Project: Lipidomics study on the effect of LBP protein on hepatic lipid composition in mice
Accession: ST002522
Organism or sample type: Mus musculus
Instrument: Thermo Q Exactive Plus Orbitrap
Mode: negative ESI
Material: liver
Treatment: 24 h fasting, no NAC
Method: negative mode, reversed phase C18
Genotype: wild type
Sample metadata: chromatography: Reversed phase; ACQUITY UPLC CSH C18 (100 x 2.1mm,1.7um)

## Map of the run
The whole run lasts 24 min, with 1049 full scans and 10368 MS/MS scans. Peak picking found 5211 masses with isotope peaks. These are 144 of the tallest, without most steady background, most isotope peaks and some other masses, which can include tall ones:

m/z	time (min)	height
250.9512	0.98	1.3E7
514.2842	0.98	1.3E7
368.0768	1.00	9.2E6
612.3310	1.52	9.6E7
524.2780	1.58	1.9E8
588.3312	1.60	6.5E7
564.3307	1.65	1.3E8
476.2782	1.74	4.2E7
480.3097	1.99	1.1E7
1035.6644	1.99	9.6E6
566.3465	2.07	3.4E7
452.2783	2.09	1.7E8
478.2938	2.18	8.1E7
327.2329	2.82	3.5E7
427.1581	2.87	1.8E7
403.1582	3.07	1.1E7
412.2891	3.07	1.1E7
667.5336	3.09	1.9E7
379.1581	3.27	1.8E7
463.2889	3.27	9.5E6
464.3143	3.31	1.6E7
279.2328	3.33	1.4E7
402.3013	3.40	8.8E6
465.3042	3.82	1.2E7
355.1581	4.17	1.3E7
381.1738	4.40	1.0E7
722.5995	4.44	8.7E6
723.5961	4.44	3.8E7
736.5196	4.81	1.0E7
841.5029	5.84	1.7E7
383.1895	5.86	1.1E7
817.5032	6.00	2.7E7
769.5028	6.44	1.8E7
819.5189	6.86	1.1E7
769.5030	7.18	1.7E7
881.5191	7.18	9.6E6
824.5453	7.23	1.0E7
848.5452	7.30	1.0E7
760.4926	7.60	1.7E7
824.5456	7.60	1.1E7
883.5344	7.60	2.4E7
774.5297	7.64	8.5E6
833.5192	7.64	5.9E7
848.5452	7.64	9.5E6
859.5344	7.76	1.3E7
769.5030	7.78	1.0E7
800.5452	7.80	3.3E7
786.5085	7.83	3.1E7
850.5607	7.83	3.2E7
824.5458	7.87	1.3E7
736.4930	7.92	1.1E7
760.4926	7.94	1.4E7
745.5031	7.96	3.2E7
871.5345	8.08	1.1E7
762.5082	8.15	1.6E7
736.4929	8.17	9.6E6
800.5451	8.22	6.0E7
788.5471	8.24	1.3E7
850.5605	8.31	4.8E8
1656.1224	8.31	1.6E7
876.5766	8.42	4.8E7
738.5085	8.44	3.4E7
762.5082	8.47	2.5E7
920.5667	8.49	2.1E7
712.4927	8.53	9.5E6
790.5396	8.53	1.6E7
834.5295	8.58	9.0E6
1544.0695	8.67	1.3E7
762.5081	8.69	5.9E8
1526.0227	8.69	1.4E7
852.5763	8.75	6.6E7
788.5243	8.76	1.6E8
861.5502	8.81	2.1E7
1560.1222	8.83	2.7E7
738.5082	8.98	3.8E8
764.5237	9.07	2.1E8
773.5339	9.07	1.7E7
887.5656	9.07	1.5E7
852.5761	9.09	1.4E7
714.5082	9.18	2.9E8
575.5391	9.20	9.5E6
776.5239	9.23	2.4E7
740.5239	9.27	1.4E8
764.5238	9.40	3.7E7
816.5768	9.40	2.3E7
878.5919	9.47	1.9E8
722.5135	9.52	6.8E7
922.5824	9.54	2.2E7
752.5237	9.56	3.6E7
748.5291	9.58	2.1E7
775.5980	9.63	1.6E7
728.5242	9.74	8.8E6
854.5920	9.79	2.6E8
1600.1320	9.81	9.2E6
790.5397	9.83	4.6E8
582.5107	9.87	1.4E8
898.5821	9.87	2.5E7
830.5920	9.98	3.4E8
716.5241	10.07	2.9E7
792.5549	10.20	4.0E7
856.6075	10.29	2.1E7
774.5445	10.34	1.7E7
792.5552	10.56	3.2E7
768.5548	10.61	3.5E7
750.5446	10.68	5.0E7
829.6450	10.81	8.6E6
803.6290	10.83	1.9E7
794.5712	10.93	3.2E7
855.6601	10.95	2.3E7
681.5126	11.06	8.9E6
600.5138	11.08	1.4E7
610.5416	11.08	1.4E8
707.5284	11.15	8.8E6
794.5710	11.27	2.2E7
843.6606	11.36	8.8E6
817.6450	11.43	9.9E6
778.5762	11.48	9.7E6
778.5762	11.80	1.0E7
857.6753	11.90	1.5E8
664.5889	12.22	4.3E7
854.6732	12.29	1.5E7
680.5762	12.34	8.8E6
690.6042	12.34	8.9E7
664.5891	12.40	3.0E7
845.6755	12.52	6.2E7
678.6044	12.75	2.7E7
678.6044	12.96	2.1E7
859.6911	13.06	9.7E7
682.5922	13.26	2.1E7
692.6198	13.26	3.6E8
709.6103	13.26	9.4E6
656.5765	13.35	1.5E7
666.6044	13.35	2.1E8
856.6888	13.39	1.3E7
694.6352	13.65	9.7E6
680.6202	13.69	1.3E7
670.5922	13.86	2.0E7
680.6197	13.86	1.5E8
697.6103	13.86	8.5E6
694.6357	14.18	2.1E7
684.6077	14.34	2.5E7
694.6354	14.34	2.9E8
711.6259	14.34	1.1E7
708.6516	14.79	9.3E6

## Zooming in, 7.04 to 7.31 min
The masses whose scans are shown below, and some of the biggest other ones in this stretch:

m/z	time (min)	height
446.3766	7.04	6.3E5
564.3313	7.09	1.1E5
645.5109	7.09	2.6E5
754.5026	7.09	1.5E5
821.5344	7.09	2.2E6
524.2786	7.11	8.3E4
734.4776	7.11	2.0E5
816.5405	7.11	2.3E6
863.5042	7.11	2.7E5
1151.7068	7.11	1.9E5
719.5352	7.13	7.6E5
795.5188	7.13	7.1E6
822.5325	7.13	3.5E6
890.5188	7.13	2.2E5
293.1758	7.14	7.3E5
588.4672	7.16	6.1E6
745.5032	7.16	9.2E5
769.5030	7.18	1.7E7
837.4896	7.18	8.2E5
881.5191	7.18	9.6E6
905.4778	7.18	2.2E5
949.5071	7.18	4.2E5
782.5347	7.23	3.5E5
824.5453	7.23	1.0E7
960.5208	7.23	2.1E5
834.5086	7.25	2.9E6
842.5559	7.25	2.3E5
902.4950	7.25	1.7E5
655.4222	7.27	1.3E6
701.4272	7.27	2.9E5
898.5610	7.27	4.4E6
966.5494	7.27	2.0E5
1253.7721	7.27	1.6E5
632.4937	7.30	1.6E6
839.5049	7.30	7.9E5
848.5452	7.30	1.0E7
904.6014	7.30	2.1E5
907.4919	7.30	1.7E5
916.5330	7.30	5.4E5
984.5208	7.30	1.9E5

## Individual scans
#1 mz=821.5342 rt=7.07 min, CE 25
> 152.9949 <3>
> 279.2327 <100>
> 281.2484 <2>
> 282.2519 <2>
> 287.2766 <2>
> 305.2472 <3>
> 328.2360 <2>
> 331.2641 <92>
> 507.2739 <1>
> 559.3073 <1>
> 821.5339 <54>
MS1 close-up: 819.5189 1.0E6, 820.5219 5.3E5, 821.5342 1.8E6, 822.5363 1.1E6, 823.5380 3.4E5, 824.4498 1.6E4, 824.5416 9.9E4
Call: phosphatidylglycerol (or its isomer BMP); PG 18:2_22:4; C46H79O10P; [M-H]-. Double-bond positions are not determined.
Assigned peaks: m/z 279.2327 C18H31O2- | m/z 331.2641 C22H35O2- | m/z 821.5339 C46H78O10P- (precursor)

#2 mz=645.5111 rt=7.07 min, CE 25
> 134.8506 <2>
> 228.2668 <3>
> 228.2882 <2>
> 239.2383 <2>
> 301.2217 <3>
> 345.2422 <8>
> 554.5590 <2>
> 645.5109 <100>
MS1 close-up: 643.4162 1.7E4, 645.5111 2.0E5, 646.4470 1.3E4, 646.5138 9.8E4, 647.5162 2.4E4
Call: Tentative composition C40H69O6-.

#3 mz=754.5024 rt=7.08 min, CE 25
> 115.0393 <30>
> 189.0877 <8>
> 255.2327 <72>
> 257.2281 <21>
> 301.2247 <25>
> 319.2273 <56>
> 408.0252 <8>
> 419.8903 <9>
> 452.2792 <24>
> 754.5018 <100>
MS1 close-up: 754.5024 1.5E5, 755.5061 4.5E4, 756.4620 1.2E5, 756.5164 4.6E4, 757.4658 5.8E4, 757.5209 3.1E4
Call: C41H73NO9P-; most likely C41H74NO9P as [M-H]-. No structure assigned. Class: Glycerophospholipids.
Assigned peaks: m/z 115.0393 C5H7O3- | m/z 255.2327 C16H31O2- | m/z 257.2281 C19H29- | m/z 319.2273 C20H31O3- | m/z 452.2792 C21H43NO7P- | m/z 754.5018 C41H73NO9P- (precursor)

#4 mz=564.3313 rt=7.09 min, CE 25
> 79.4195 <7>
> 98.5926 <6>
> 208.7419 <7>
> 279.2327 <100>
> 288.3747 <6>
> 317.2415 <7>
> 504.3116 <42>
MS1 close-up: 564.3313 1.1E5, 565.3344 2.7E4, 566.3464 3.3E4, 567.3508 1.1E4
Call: Tentatively the lipid LPC 18:2 (C26H50NO7P, [M+HCOO]-).
Assigned peaks: m/z 279.2327 C18H31O2-

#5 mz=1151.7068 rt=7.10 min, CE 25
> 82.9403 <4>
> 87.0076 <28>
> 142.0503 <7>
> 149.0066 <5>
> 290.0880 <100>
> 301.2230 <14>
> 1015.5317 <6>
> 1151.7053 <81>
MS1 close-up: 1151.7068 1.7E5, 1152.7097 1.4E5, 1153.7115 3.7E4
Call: C57H103N2O21-; most likely C57H104N2O21 as [M-H]-. No structure assigned. Class: Sphingolipids. A better scan would help confirm this.
Assigned peaks: m/z 142.0503 C6H8NO3- | m/z 290.0880 C11H16NO8- | m/z 1151.7053 C57H103N2O21- (precursor)

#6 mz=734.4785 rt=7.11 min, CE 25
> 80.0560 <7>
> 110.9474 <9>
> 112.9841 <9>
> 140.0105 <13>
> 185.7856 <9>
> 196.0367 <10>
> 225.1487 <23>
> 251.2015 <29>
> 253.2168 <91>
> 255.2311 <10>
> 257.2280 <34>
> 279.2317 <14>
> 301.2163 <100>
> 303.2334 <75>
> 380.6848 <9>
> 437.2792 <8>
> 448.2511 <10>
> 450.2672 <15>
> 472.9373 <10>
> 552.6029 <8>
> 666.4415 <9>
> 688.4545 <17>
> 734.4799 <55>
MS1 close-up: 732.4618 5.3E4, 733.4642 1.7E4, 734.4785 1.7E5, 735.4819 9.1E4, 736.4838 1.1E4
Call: [M-H]- of PE 16:1_20:5, C41H70NO8P (rule-based lipid annotation).
Assigned peaks: m/z 140.0105 C6H4O4-• | m/z 196.0367 C9H8O5-• | m/z 225.1487 C13H21O3- | m/z 251.2015 C16H27O2- | m/z 253.2168 C16H29O2- | m/z 257.2280 C19H29- | m/z 301.2163 C20H29O2- | m/z 303.2334 C20H31O2- | m/z 734.4799 C41H69NO8P- (precursor)

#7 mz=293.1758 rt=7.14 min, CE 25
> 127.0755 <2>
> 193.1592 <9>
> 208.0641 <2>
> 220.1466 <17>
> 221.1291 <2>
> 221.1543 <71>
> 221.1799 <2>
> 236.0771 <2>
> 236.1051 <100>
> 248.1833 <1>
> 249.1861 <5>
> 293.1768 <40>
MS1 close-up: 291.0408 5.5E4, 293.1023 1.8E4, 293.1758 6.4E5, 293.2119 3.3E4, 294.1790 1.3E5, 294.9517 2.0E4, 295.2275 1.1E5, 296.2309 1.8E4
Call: Ion formula C17H25O4-; adduct and structure open.
Assigned peaks: m/z 193.1592 C13H21O- | m/z 220.1466 C14H20O2-• | m/z 221.1543 C14H21O2- | m/z 236.1051 C13H16O4-• | m/z 249.1861 C16H25O2- | m/z 293.1768 C17H25O4- (precursor)

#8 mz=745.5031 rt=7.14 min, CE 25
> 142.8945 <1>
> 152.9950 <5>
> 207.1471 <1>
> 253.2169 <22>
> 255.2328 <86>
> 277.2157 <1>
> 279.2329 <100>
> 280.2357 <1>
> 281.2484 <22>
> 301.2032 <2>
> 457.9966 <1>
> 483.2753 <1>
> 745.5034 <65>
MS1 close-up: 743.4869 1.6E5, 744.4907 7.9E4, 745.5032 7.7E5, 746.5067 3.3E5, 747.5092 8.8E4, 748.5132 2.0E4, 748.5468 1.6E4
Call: Level 3: PG 16:0_18:2 | C40H75O10P | [M-H]-.
Assigned peaks: m/z 152.9950 C3H6O5P- | m/z 253.2169 C16H29O2- | m/z 255.2328 C16H31O2- | m/z 279.2329 C18H31O2- | m/z 281.2484 C18H33O2- | m/z 745.5034 C40H74O10P- (precursor)

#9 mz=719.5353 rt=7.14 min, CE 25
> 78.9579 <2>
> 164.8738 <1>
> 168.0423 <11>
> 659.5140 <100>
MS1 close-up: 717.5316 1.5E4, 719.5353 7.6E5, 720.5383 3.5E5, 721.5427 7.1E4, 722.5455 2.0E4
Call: Likely the lipid SM 32:1;O2 (C37H75N2O6P, [M+HCOO]-).
Assigned peaks: m/z 168.0423 C4H11NO4P- | m/z 659.5140 C36H72N2O6P-

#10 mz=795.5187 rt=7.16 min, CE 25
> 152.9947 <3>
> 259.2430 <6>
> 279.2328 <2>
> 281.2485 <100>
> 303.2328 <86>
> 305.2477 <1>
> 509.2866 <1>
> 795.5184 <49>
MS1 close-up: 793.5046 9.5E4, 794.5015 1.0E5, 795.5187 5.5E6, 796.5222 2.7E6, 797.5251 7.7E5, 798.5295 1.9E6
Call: PG 18:1_20:4, C44H77O10P, [M-H]-; phosphatidylglycerol (or its isomer BMP) by its class-specific fragments.
Assigned peaks: m/z 259.2430 C19H31- | m/z 281.2485 C18H33O2- | m/z 303.2328 C20H31O2- | m/z 795.5184 C44H76O10P- (precursor)

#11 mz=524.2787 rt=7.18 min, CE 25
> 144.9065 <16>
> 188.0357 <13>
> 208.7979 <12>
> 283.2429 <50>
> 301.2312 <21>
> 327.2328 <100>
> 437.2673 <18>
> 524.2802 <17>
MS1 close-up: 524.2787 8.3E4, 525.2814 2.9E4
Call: C27H43NO7P-; most likely C27H44NO7P as [M-H]-. No structure assigned. Class: Glycerophospholipids.
Assigned peaks: m/z 188.0357 C10H6NO3- | m/z 283.2429 C21H31- | m/z 327.2328 C22H31O2- | m/z 524.2802 C27H43NO7P- (precursor)

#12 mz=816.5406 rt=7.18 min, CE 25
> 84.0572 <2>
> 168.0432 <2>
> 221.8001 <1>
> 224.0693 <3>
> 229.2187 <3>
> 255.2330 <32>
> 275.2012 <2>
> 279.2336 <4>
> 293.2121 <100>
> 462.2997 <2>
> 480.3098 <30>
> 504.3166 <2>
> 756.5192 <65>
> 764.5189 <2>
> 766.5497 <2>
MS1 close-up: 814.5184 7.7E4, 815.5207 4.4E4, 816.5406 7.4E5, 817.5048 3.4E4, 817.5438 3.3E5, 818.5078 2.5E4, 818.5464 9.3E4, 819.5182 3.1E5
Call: C43H79NO11P-; most likely C42H78NO9P as [M+HCOO]-. No structure assigned. Class: Glycerophospholipids.
Assigned peaks: m/z 255.2330 C16H31O2- | m/z 279.2336 C18H31O2- | m/z 293.2121 C18H29O3- | m/z 480.3098 C23H47NO7P- | m/z 756.5192 C41H75NO9P-

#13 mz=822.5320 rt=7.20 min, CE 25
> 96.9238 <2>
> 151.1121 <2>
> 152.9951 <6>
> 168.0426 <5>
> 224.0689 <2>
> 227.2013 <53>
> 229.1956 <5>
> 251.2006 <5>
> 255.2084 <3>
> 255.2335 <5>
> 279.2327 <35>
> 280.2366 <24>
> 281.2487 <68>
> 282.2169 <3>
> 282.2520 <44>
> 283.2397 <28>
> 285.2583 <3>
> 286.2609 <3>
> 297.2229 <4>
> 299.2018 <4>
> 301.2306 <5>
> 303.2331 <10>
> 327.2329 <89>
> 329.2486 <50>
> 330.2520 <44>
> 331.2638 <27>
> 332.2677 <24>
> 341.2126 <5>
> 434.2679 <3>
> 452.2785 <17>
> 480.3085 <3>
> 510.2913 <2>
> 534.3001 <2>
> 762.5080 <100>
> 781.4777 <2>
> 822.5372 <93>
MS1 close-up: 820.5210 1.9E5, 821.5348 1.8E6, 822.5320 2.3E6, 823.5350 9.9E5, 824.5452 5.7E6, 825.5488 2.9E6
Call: phosphatidylcholine; PC 14:0_22:6; C44H76NO8P; [M+HCOO]-.
Assigned peaks: m/z 152.9951 C3H6O5P- | m/z 168.0426 C4H11NO4P- | m/z 227.2013 C14H27O2- | m/z 229.1956 C17H25- | m/z 251.2006 C16H27O2- | m/z 255.2335 C16H31O2- | m/z 279.2327 C18H31O2- | m/z 281.2487 C18H33O2- | m/z 299.2018 C20H27O2- | m/z 303.2331 C20H31O2- | m/z 327.2329 C22H31O2- | m/z 329.2486 C22H33O2- | m/z 331.2638 C22H35O2- | m/z 341.2126 C22H29O3- | m/z 452.2785 C21H43NO7P- | m/z 762.5080 C43H73NO8P- | m/z 822.5372 C45H77NO10P- (precursor)

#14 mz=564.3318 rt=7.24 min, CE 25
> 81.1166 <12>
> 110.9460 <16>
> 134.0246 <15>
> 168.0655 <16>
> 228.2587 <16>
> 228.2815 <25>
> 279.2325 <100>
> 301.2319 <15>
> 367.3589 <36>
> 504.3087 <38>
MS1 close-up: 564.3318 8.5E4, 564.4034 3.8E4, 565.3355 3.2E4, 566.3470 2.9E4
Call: LPC 18:2, C26H50NO7P, [M+HCOO]-; lysophosphatidylcholine by its class-specific fragments.
Assigned peaks: m/z 134.0246 C7H4NO2- | m/z 168.0655 C8H10NO3- | m/z 279.2325 C18H31O2- | m/z 504.3087 C25H47NO7P-

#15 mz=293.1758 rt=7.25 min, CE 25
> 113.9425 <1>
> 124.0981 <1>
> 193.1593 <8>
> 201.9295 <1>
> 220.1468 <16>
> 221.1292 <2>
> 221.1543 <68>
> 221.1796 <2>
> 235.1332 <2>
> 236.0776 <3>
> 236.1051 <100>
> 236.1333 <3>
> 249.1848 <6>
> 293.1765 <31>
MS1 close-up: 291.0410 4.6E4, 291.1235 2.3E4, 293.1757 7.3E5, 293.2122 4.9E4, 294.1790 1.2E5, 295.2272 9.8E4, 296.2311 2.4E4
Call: Ion formula C17H25O4-; adduct and structure open.
Assigned peaks: m/z 193.1593 C13H21O- | m/z 220.1468 C14H20O2-• | m/z 221.1543 C14H21O2- | m/z 236.1051 C13H16O4-• | m/z 249.1848 C16H25O2- | m/z 293.1765 C17H25O4- (precursor)

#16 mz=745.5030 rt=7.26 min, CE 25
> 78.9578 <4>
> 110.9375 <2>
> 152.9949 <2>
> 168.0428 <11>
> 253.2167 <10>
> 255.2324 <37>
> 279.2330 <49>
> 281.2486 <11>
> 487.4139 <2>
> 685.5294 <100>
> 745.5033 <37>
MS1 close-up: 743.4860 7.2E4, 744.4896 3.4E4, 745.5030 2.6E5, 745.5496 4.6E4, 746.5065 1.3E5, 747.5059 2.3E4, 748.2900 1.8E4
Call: Level 3: PG 16:0_18:2 | C40H75O10P | [M-H]-.
Assigned peaks: m/z 168.0428 C8H8O4-• | m/z 253.2167 C16H29O2- | m/z 255.2324 C16H31O2- | m/z 279.2330 C18H31O2- | m/z 281.2486 C18H33O2- | m/z 745.5033 C40H74O10P- (precursor)

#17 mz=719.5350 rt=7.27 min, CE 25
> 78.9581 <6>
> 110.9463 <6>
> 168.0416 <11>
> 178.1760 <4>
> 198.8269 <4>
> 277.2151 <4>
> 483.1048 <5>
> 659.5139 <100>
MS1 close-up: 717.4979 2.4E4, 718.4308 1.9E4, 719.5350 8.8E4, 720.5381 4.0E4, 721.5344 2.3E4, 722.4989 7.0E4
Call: Lipid: SM 32:1;O2 (C37H75N2O6P, [M+HCOO]-).
Assigned peaks: m/z 78.9581 O3P- | m/z 659.5139 C36H72N2O6P-

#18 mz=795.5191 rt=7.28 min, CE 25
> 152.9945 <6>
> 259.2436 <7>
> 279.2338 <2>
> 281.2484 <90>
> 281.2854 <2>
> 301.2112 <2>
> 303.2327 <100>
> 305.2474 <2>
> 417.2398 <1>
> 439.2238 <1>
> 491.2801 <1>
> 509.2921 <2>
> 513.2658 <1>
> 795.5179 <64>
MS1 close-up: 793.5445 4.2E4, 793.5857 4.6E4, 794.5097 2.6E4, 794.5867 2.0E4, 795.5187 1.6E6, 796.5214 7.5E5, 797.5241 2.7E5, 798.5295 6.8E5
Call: The fragments point to phosphatidylglycerol (or its isomer BMP): PG 18:1_20:4, C44H77O10P, [M-H]-.
Assigned peaks: m/z 259.2436 C19H31- | m/z 281.2484 C18H33O2- | m/z 303.2327 C20H31O2- | m/z 795.5179 C44H76O10P- (precursor)

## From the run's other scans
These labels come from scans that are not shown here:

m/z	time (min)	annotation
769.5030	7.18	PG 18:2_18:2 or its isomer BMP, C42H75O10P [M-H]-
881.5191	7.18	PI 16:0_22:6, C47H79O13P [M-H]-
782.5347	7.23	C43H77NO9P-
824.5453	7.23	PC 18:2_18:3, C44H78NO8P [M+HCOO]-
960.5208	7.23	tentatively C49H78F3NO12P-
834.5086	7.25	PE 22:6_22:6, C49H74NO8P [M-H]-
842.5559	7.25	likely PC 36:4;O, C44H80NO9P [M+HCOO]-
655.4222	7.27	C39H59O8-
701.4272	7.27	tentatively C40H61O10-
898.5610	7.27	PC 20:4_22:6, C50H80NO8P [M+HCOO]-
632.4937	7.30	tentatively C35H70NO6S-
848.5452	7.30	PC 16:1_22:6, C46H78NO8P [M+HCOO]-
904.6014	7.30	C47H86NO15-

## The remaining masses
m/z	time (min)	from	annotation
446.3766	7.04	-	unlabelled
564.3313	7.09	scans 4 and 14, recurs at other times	LPC 18:2, C26H50NO7P [M+HCOO]- (perhaps background, or a peak's tail)
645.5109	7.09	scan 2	tentatively C40H69O6-
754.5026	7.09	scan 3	probably C41H74NO9P [M-H]-
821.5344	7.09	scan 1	PG 18:2_22:4 or its isomer BMP, C46H79O10P [M-H]-
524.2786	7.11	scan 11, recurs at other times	probably C27H44NO7P [M-H]- (perhaps background, or a peak's tail)
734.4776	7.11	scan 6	PE 16:1_20:5, C41H70NO8P [M-H]-
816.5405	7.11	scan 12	probably C42H78NO9P [M+HCOO]-
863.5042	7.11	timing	probably [M-H+HCOONa]- of the molecule that gives 795.5188 (PG 18:1_20:4 or its isomer BMP)
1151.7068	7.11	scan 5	probably C57H104N2O21 [M-H]-
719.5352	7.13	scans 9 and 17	likely SM 32:1;O2, C37H75N2O6P [M+HCOO]-
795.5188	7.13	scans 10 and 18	PG 18:1_20:4 or its isomer BMP, C44H77O10P [M-H]-
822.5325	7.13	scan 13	PC 14:0_22:6, C44H76NO8P [M+HCOO]-
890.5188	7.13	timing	probably [M+HCOO+HCOONa]- of the molecule that gives 822.5325 (PC 14:0_22:6)
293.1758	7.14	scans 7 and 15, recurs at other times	C17H25O4- (perhaps background, or a peak's tail)
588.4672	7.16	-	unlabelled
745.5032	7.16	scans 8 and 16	PG 16:0_18:2 or its isomer BMP, C40H75O10P [M-H]-
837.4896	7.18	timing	probably [M-H+HCOONa]- of the molecule that gives 769.5030 (PG 18:2_18:2 or its isomer BMP)
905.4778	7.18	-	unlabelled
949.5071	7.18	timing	probably [M-H+HCOONa]- of the molecule that gives 881.5191 (PI 16:0_22:6)
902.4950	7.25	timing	probably [M-H+HCOONa]- of the molecule that gives 834.5086 (PE 22:6_22:6)
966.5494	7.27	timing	probably [M+HCOO+HCOONa]- of the molecule that gives 898.5610 (PC 20:4_22:6)
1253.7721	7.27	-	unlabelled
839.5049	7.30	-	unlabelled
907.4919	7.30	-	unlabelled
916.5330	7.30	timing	probably [M+HCOO+HCOONa]- of the molecule that gives 848.5452 (PC 16:1_22:6)
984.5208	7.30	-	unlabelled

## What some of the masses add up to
- At 7.13 min, 2 masses probably come from one molecule, PG 18:1_20:4 or its isomer BMP (C44H77O10P): 795.5188 [M-H]- and 863.5042 [M-H+HCOONa]-.
- At 7.13 min, 2 masses probably come from one molecule, PC 14:0_22:6 (C44H76NO8P): 822.5325 [M+HCOO]- and 890.5188 [M+HCOO+HCOONa]-.
- At 7.18 min, 2 masses probably come from one molecule, PG 18:2_18:2 or its isomer BMP (C42H75O10P): 769.5030 [M-H]- and 837.4896 [M-H+HCOONa]-.
- At 7.18 min, 2 masses probably come from one molecule, PI 16:0_22:6 (C47H79O13P): 881.5191 [M-H]- and 949.5071 [M-H+HCOONa]-.
- At 7.25 min, 2 masses probably come from one molecule, PE 22:6_22:6 (C49H74NO8P): 834.5086 [M-H]- and 902.4950 [M-H+HCOONa]-.
- At 7.27 min, 2 masses probably come from one molecule, PC 20:4_22:6 (C50H80NO8P): 898.5610 [M+HCOO]- and 966.5494 [M+HCOO+HCOONa]-.
- At 7.30 min, 2 masses probably come from one molecule, PC 16:1_22:6 (C46H78NO8P): 848.5452 [M+HCOO]- and 916.5330 [M+HCOO+HCOONa]-.